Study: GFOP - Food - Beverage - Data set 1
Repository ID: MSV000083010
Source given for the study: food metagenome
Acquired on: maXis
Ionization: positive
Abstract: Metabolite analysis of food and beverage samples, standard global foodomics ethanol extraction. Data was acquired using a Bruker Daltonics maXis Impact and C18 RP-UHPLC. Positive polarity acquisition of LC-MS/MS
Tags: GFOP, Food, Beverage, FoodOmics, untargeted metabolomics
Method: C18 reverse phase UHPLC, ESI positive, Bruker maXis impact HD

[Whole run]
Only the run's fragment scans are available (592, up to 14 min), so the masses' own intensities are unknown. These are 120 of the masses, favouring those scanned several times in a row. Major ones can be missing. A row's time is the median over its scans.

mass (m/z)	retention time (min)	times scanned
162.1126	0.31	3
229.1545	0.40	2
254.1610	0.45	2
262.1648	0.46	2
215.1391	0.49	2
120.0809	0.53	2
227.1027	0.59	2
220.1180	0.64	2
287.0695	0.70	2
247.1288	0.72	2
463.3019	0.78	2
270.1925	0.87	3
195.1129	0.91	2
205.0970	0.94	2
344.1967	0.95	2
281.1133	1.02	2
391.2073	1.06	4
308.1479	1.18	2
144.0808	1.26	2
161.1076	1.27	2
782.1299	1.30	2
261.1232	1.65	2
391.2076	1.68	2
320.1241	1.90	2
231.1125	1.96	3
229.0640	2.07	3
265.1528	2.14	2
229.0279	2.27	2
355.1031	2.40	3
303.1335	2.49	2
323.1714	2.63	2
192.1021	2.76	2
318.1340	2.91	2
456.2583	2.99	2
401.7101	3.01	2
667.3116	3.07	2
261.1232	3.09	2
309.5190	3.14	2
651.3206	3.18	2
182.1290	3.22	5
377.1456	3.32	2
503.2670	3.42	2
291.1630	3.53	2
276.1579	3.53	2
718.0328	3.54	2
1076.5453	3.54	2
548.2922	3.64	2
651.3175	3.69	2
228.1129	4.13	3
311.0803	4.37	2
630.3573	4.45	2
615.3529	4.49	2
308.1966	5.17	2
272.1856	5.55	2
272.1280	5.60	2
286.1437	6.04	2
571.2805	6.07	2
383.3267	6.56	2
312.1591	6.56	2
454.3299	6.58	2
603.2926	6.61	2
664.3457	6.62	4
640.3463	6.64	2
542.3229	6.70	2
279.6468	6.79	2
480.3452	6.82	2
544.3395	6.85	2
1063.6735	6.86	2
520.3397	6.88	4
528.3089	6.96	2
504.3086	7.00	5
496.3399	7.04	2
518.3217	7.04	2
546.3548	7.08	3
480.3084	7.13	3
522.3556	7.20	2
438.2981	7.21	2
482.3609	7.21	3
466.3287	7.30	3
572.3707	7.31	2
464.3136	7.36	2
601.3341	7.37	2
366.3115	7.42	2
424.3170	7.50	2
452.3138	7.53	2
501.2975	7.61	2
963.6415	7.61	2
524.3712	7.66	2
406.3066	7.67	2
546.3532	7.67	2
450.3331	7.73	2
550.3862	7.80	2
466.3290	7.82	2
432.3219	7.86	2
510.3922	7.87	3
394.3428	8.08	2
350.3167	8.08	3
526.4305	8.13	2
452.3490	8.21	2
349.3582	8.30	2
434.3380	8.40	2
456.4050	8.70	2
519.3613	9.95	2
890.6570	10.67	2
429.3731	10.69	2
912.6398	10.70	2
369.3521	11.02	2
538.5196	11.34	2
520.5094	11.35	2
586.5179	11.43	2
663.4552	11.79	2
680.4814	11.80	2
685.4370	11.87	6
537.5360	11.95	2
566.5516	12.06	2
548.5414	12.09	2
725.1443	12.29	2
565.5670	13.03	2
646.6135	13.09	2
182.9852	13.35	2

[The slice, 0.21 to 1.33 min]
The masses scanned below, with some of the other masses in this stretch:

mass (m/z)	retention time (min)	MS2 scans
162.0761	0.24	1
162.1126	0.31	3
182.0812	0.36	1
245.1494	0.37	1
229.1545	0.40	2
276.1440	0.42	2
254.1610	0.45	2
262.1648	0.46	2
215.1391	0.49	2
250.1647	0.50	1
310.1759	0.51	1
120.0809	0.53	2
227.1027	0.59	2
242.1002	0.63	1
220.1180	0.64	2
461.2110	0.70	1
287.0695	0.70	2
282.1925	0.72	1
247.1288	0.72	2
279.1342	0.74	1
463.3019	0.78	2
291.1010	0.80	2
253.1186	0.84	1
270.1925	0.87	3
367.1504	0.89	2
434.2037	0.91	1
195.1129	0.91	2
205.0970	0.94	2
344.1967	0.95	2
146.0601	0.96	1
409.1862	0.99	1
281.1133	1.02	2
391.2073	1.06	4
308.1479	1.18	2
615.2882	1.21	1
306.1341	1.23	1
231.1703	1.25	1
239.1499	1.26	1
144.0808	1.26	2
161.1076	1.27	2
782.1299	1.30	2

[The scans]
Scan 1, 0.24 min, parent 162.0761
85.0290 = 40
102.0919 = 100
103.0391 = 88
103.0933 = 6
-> Assigned product ions: 103.0391 C4H7O3+, 85.0290 C4H5O2+. Ion formula C6H12NO4+; adduct and structure open.

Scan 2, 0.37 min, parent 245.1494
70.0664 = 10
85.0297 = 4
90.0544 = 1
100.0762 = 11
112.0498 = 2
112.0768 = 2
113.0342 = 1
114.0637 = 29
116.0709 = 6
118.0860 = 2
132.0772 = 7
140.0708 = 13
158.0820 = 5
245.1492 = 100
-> Tentative composition C11H21N2O4+.

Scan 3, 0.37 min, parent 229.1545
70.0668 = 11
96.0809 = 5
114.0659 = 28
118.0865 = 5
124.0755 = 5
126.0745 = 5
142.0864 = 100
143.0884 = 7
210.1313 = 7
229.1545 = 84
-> [M]+ of C11H21N2O3; best candidate, uncertain: Tmap, CC(C(=O)N1CCCC1C(=O)[O-])[N+](C)(C)C. A better scan would help confirm this.
Candidates for C11H20N2O3 [M]+, with the chance of each:
  Tmap, CC(C(=O)N1CCCC1C(=O)[O-])[N+](C)(C)C (63%)
  none of these (37%)

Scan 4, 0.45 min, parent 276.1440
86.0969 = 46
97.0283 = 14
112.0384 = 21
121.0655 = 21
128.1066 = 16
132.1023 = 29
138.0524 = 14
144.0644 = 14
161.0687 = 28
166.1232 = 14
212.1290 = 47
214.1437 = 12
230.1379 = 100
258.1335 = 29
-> Ion formula C12H22NO6+; adduct and structure open. Class: Carboxylic acids and derivatives.
Candidates for C12H23NO7 [M+H-H2O]+, with the chance of each:
  CC(C)CC(NC(C=O)C(O)C(O)C(O)CO)C(=O)O (46%)
  CC(C)CC(NCC(=O)C(O)C(O)C(O)CO)C(=O)O (6%)
  none of these (48%)

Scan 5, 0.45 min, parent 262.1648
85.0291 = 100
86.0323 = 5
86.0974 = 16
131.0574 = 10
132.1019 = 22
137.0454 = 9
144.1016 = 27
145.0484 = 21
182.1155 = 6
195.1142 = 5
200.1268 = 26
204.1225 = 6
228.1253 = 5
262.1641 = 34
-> Fragment formulas: 144.1016 C7H14NO2+, 132.1019 C6H14NO2+, 86.0974 C5H12N+, 85.0291 C4H5O2+. Level 3: CAR 5:0;O | C12H23NO5 | [M+H]+.

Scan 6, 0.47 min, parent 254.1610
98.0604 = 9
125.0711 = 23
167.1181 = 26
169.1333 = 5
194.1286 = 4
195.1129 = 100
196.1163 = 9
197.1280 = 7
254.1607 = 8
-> [M+H]+ of C11H19N5O2; a weak lead is Verpacamide A, NC(N)=NCCCC1NC(=O)C2CCCN2C1=O or something close to it. Class: Carboxylic acids and derivatives.

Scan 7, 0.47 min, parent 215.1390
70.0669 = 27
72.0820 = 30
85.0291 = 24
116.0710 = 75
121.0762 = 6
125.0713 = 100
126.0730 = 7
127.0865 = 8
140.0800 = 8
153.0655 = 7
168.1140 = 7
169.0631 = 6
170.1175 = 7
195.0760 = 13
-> Likely formula C10H18N2O3 ([M+H]+, ion C10H19N2O3+). Class: Carboxylic acids and derivatives.

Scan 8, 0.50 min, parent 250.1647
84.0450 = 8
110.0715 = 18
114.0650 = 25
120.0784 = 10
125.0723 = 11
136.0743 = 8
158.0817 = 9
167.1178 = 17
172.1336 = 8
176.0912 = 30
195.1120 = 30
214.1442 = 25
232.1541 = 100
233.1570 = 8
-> Losses from the precursor: H2O to 232.1541, 2 H2O to 214.1442. Tentative composition C11H24NO5+. A better scan would help confirm this.
Candidates for C11H23NO5 [M+H]+, with the chance of each:
  1-butyl-2,6-bis(hydroxymethyl)piperidine-3,4,5-triol, CCCCN1C(CO)C(O)C(O)C(O)C1CO (28%)
  none of these (72%)

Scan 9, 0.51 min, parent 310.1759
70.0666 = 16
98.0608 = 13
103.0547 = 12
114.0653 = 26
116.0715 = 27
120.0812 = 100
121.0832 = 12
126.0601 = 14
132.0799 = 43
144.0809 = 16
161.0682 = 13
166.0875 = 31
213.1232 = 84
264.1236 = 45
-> Assigned ions: 264.1236 C14H18NO4+, 213.1232 C10H17N2O3+, 132.0799 C9H10N+, 120.0812 C8H10N+, 116.0715 C5H10NO2+, 114.0653 C4H8N3O+. Ion formula C15H24N3O4+; adduct and structure open.
Candidates for C15H23N3O4 [M+H]+, with the chance of each:
  Pro-Pro-Pro, O=C(O)C1CCCN1C(=O)C1CCCN1C(=O)C1CCCN1 (16%)
  none of these (84%)

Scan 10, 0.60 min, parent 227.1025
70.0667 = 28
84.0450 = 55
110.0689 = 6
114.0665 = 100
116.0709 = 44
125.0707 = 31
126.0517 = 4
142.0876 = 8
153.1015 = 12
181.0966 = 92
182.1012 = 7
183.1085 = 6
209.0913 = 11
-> Losses from the precursor: H2O to 209.0913, CH2O2 to 181.0966, C2H2O3 to 153.1015. Likely formula C10H14N2O4 ([M+H]+, ion C10H15N2O4+). Class: Carboxylic acids and derivatives. A better scan would help confirm this.
Candidates for C10H14N2O4 [M+H]+, with the chance of each:
  Cyclo(Pro-Glu), O=C(O)CCC1NC(=O)C2CCCN2C1=O (48%)
  CC(C(=O)O)N1CC(=O)N2CCCC2C1=O (4%)
  none of these (48%)

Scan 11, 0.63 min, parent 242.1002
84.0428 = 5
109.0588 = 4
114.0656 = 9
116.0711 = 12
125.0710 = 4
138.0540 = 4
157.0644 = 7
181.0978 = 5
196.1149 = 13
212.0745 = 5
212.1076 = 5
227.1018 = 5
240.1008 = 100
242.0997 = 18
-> Tentative composition C9H17NNaO5+. This ion alone may not settle the call. Much of the strong signal is not assigned to this ion.

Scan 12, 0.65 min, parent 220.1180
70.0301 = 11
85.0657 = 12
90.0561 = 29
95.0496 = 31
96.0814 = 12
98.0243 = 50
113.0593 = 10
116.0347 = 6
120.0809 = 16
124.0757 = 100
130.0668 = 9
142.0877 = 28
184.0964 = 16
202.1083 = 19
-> [M+H]+ of C9H17NO5. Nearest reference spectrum pantothenic acid, C(=O)(NCCC(=O)O)C(O)C(C)(C)CO; the fit is partial, so an isomer is as likely. (Organooxygen compounds)

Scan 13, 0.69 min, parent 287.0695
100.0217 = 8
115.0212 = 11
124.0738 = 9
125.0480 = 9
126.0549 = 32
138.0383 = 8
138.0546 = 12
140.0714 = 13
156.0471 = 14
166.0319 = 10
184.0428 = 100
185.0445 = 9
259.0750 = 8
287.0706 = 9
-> Likely formula C11H14N2O5S ([M+H]+, ion C11H15N2O5S+). Class: Carboxylic acids and derivatives.

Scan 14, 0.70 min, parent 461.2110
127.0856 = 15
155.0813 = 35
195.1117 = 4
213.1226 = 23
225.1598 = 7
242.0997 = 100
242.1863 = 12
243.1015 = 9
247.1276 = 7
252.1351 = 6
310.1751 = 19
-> Appears at about the same time as scan 12, and together they fit one molecule, C9H17NO5, as [M+H]+ there and [2M+Na]+ here. So this ion is probably C18H34N2NaO10+.

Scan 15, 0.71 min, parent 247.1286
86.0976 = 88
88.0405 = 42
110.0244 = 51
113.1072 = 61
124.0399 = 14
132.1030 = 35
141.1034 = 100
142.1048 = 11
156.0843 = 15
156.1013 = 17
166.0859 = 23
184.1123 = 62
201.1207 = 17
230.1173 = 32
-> Ion formula C10H19N2O5+; adduct and structure open. A better scan would help confirm this.

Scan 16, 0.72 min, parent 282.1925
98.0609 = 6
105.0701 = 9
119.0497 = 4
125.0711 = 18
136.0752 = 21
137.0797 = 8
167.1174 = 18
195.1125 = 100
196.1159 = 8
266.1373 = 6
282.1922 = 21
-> Fragments with one fitting formula: 125.0711 C6H9N2O+, 105.0701 C8H9+. Formula candidates: C13H24N5O2+, score 0.25. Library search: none.

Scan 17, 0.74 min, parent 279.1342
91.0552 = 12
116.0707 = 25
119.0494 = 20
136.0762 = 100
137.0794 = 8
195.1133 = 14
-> Fragment formulas: 136.0762 C8H10NO+, 119.0494 C8H7O+, 116.0707 C5H10NO2+. Likely tyrosyl-proline, NC(Cc1ccc(O)cc1)C(=O)N1CCCC1C(=O)O or a close isomer (C14H18N2O4, [M+H]+). Class: Carboxylic acids and derivatives.

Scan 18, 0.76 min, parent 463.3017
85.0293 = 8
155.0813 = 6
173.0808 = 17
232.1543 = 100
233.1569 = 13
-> Assigned product ions: 232.1543 C11H22NO4+, 173.0808 C8H13O4+, 155.0813 C7H11N2O2+, 85.0293 C4H5O2+. Ion formula C22H43N2O8+; adduct and structure open.

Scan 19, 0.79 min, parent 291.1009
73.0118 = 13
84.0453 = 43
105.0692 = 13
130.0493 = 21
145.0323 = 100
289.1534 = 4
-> Likely Glutamyl-S-allylcysteine, C=CCSCC(NC(=O)CCC(N)C(=O)O)C(=O)O (C11H18N2O5S, [M+H]+). Class: Carboxylic acids and derivatives.
Candidates for C11H18N2O5S [M+H]+, with the chance of each:
  Glutamyl-S-allylcysteine, C=CCSCC(NC(=O)CCC(N)C(=O)O)C(=O)O (82%)
  none of these (18%)

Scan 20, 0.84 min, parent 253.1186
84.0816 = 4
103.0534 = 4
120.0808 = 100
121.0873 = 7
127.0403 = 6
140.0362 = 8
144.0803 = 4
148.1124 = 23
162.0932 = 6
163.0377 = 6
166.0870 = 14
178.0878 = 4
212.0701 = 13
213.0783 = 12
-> [M+H]+ of C12H16N2O4; a weak lead is Ser-phe, NC(CO)C(=O)NC(Cc1ccccc1)C(=O)O or something close to it. Class: Carboxylic acids and derivatives. A better scan would help confirm this.
Candidates for C12H16N2O4 [M+H]+, with the chance of each:
  Ser-phe, NC(CO)C(=O)NC(Cc1ccccc1)C(=O)O (32%)
  H-Phe-Ser-OH, NC(Cc1ccccc1)C(=O)NC(CO)C(=O)O (3%)
  none of these (65%)

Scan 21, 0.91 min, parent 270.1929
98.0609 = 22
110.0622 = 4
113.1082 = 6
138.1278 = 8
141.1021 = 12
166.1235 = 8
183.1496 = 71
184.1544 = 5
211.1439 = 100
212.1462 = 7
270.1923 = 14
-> Likely formula C12H23N5O2 ([M+H]+, ion C12H24N5O2+). Class: Carboxylic acids and derivatives.
Candidates for C12H23N5O2 [M+H]+, with the chance of each:
  cyclo(L-Leu-Arg), CC(C)CC1NC(=O)C(CCCNC(=N)N)NC1=O (44%)
  CCC(C)C1NC(=O)C(CCCNC(=N)N)NC1=O (in silico) (7%)
  none of these (49%)

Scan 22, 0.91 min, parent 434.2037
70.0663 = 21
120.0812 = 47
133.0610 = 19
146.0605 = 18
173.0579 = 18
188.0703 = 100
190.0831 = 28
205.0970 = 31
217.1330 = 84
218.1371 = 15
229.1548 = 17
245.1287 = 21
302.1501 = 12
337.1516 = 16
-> Likely formula C20H27N5O6 ([M+H]+, ion C20H28N5O6+). Class: Polypeptides.
Candidates for C20H27N5O6 [M+H]+, with the chance of each:
  NC(=O)CC(NC(=O)CNC(=O)C(Cc1ccccc1)NC(=O)C1CCCN1)C(=O)O (in silico) (21%)
  none of these (79%)

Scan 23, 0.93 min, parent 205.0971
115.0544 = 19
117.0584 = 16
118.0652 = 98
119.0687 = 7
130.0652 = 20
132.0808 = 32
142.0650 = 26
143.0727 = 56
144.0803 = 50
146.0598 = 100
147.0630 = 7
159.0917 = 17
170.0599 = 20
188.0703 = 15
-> C11H12N2O2, seen as [M+H]+. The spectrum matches Tryptophan, c1ccc2[nH]cc(CC(N)C(=O)O)c2c1 (MSI level 2).

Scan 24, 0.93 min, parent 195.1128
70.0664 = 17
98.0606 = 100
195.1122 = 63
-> Ion formula C10H15N2O2+; adduct and structure open.

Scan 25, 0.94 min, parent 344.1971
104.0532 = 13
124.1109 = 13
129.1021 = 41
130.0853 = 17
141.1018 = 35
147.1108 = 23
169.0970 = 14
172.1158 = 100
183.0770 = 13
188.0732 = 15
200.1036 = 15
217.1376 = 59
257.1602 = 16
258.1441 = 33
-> Fragments with one fitting formula: 129.1021 C6H13N2O+. No formula scored well. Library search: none.

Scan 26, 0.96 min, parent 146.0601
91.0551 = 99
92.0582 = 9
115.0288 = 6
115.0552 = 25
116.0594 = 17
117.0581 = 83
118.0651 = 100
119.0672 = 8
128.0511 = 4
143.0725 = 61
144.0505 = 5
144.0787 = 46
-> Losses from the precursor: CO to 118.0651. Ion formula C9H8NO+; adduct and structure open. Class: Indoles and derivatives. A better scan would help confirm this.

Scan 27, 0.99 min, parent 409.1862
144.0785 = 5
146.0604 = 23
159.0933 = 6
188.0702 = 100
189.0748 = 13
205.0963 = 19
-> Comes out with scan 23, and together they fit one molecule, C11H12N2O2, as [M+H]+ there and [2M+H]+ here. So this ion is probably C22H25N4O4+.

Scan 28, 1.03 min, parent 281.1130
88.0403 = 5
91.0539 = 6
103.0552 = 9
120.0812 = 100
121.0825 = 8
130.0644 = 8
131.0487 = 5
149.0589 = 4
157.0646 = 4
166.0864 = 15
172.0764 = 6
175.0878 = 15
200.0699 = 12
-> Level 2: Asp-Phe | C13H16N2O5 | [M+H]+ | NC(CC(=O)O)C(=O)NC(Cc1ccccc1)C(=O)O

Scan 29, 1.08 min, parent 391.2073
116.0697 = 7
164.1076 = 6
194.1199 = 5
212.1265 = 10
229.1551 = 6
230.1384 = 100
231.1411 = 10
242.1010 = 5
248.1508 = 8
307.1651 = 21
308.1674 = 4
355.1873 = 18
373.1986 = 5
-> Likely formula C17H30N2O8 ([M+H]+, ion C17H31N2O8+). Class: Carboxylic acids and derivatives.
Candidates for C17H30N2O8 [M+H]+, with the chance of each:
  CC(C)CC(NCC(=O)C(O)C(O)C(O)CO)C(=O)N1CCCC1C(=O)O (in silico) (17%)
  CCC(C)C(NCC(=O)C(O)C(O)C(O)CO)C(=O)N1CCCC1C(=O)O (in silico) (3%)
  none of these (80%)

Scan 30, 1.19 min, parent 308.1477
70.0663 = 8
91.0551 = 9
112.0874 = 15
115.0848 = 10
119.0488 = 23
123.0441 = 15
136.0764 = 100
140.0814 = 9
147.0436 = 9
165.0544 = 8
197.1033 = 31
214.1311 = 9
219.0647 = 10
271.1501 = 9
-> Fragments with one fitting formula: 140.0814 C6H10N3O+, 136.0764 C8H10NO+, 123.0441 C7H7O2+. Possible markers: 136.0764 (tyrosine immonium). No formula scored well. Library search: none.

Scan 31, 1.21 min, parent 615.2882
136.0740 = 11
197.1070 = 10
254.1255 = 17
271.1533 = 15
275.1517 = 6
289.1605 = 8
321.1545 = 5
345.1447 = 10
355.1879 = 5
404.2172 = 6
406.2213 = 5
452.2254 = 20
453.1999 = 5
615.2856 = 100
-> Peaks explained: 452.2254 C19H30N7O6+, 254.1255 C10H16N5O3+. Tentative composition C28H39N8O8+.

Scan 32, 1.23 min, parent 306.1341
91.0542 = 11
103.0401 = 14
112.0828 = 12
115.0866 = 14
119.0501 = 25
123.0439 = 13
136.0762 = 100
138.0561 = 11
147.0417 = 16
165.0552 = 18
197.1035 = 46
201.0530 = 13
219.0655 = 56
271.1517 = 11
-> Likely formula C16H19NO5 ([M+H]+, ion C16H20NO5+). Class: Carboxylic acids and derivatives.
Candidates, with the chance of each:
  O=C(O)CCCCCC(=O)NC(Cc1ccc(O)cc1)C(=O)O as [M+H-H2O]+ (in silico) (9%)
  O=C(COC1CC=CC1)NC(Cc1ccc(O)cc1)C(=O)O as [M+H]+ (3%)
  none of these (88%)

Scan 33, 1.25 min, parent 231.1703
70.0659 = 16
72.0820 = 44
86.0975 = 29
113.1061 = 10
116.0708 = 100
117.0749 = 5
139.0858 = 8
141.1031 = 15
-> Likely formula C11H22N2O3 ([M+H]+, ion C11H23N2O3+). Class: Carboxylic acids and derivatives. A better scan would help confirm this.

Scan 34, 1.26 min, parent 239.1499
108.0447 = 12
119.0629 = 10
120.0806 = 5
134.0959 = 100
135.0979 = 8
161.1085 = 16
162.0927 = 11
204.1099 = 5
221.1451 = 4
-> Fragments with one fitting formula: 134.0959 C9H12N+, 120.0806 C8H10N+, 108.0447 C6H6NO+. Formula candidates: C11H19N4O2+, score 0.14. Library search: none.

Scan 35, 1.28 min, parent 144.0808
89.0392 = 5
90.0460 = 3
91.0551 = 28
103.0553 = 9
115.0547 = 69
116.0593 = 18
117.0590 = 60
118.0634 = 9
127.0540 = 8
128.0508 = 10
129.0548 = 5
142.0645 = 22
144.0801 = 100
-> Losses from the precursor: NH3 to 127.0540. Ion formula C10H10N+; adduct and structure open.

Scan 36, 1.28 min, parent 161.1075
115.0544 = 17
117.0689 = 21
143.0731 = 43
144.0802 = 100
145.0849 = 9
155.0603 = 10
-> Losses from the precursor: NH3 to 144.0802. Likely Tryptamine, NCCc1c[nH]c2ccccc12 (C10H12N2, [M+H]+). Class: Indoles and derivatives.
Candidates for C10H12N2 [M+H]+, with the chance of each:
  Tryptamine, NCCc1c[nH]c2ccccc12 (83%)
  none of these (17%)

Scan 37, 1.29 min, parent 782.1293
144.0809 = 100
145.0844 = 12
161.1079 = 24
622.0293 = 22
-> Fragments with one fitting formula: 161.1079 C10H13N2+, 144.0809 C10H10N+. No formula scored well. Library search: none.

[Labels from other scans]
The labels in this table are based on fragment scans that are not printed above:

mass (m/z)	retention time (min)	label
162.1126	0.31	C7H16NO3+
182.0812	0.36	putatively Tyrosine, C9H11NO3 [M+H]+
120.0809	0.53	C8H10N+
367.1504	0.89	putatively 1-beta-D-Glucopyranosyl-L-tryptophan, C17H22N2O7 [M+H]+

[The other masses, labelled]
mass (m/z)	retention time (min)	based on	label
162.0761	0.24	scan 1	C6H12NO4+
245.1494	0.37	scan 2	tentatively C11H21N2O4+
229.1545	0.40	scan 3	tentatively Tmap, C11H21N2O3 [M]+
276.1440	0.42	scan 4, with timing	C12H22NO6+, though it may just be [M+Na]+ of the molecule that gives 254.1610 (tentatively Verpacamide A or an isomer)
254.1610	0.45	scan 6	tentatively Verpacamide A or an isomer, C11H19N5O2 [M+H]+
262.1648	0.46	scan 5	CAR 5:0;O, C12H23NO5 [M+H]+
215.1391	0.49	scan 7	probably C10H18N2O3 [M+H]+
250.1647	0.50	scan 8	tentatively C11H24NO5+
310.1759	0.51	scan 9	C15H24N3O4+
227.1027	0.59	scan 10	probably C10H14N2O4 [M+H]+
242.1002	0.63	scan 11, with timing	probably [M+Na]+ of the molecule that gives 220.1180 (tentatively pantothenic acid or an isomer)
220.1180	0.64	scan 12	tentatively pantothenic acid or an isomer, C9H17NO5 [M+H]+
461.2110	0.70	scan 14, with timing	probably [2M+Na]+ of the molecule that gives 220.1180 (tentatively pantothenic acid or an isomer)
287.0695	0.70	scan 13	probably C11H14N2O5S [M+H]+
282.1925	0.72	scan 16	no label
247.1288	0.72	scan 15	probably C10H19N2O5+
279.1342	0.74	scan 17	likely tyrosyl-proline or an isomer, C14H18N2O4 [M+H]+
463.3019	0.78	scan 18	C22H43N2O8+
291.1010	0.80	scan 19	likely Glutamyl-S-allylcysteine, C11H18N2O5S [M+H]+
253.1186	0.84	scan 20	tentatively Ser-phe or an isomer, C12H16N2O4 [M+H]+
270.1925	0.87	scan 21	probably C12H23N5O2 [M+H]+
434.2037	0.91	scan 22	probably C20H27N5O6 [M+H]+
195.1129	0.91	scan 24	C10H15N2O2+
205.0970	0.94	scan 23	putatively Tryptophan, C11H12N2O2 [M+H]+
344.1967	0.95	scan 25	no label
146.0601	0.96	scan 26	probably C9H8NO+
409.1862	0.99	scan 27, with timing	probably [2M+H]+ of the molecule that gives 205.0970 (putatively Tryptophan)
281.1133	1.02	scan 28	putatively Asp-Phe, C13H16N2O5 [M+H]+
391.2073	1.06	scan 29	probably C17H30N2O8 [M+H]+
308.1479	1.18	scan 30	no label
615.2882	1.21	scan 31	tentatively C28H39N8O8+
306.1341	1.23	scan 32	probably C16H19NO5 [M+H]+
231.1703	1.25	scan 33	probably C11H22N2O3 [M+H]+
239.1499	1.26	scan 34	no label
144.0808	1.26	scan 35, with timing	probably [M+H-NH3]+ of the molecule that gives 161.1076 (likely Tryptamine)
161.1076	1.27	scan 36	likely Tryptamine, C10H12N2 [M+H]+
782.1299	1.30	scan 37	no label

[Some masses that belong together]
- At 0.64 min, 3 masses probably come from one molecule, tentatively pantothenic acid or an isomer (C9H17NO5): 220.1180 [M+H]+, 242.1002 [M+Na]+ and 461.2110 [2M+Na]+.
- At 0.94 min, 2 masses probably come from one molecule, putatively Tryptophan (C11H12N2O2): 205.0970 [M+H]+ and 409.1862 [2M+H]+.
- At 1.27 min, 2 masses probably come from one molecule, likely Tryptamine (C10H12N2): 161.1076 [M+H]+ and 144.0808 [M+H-NH3]+.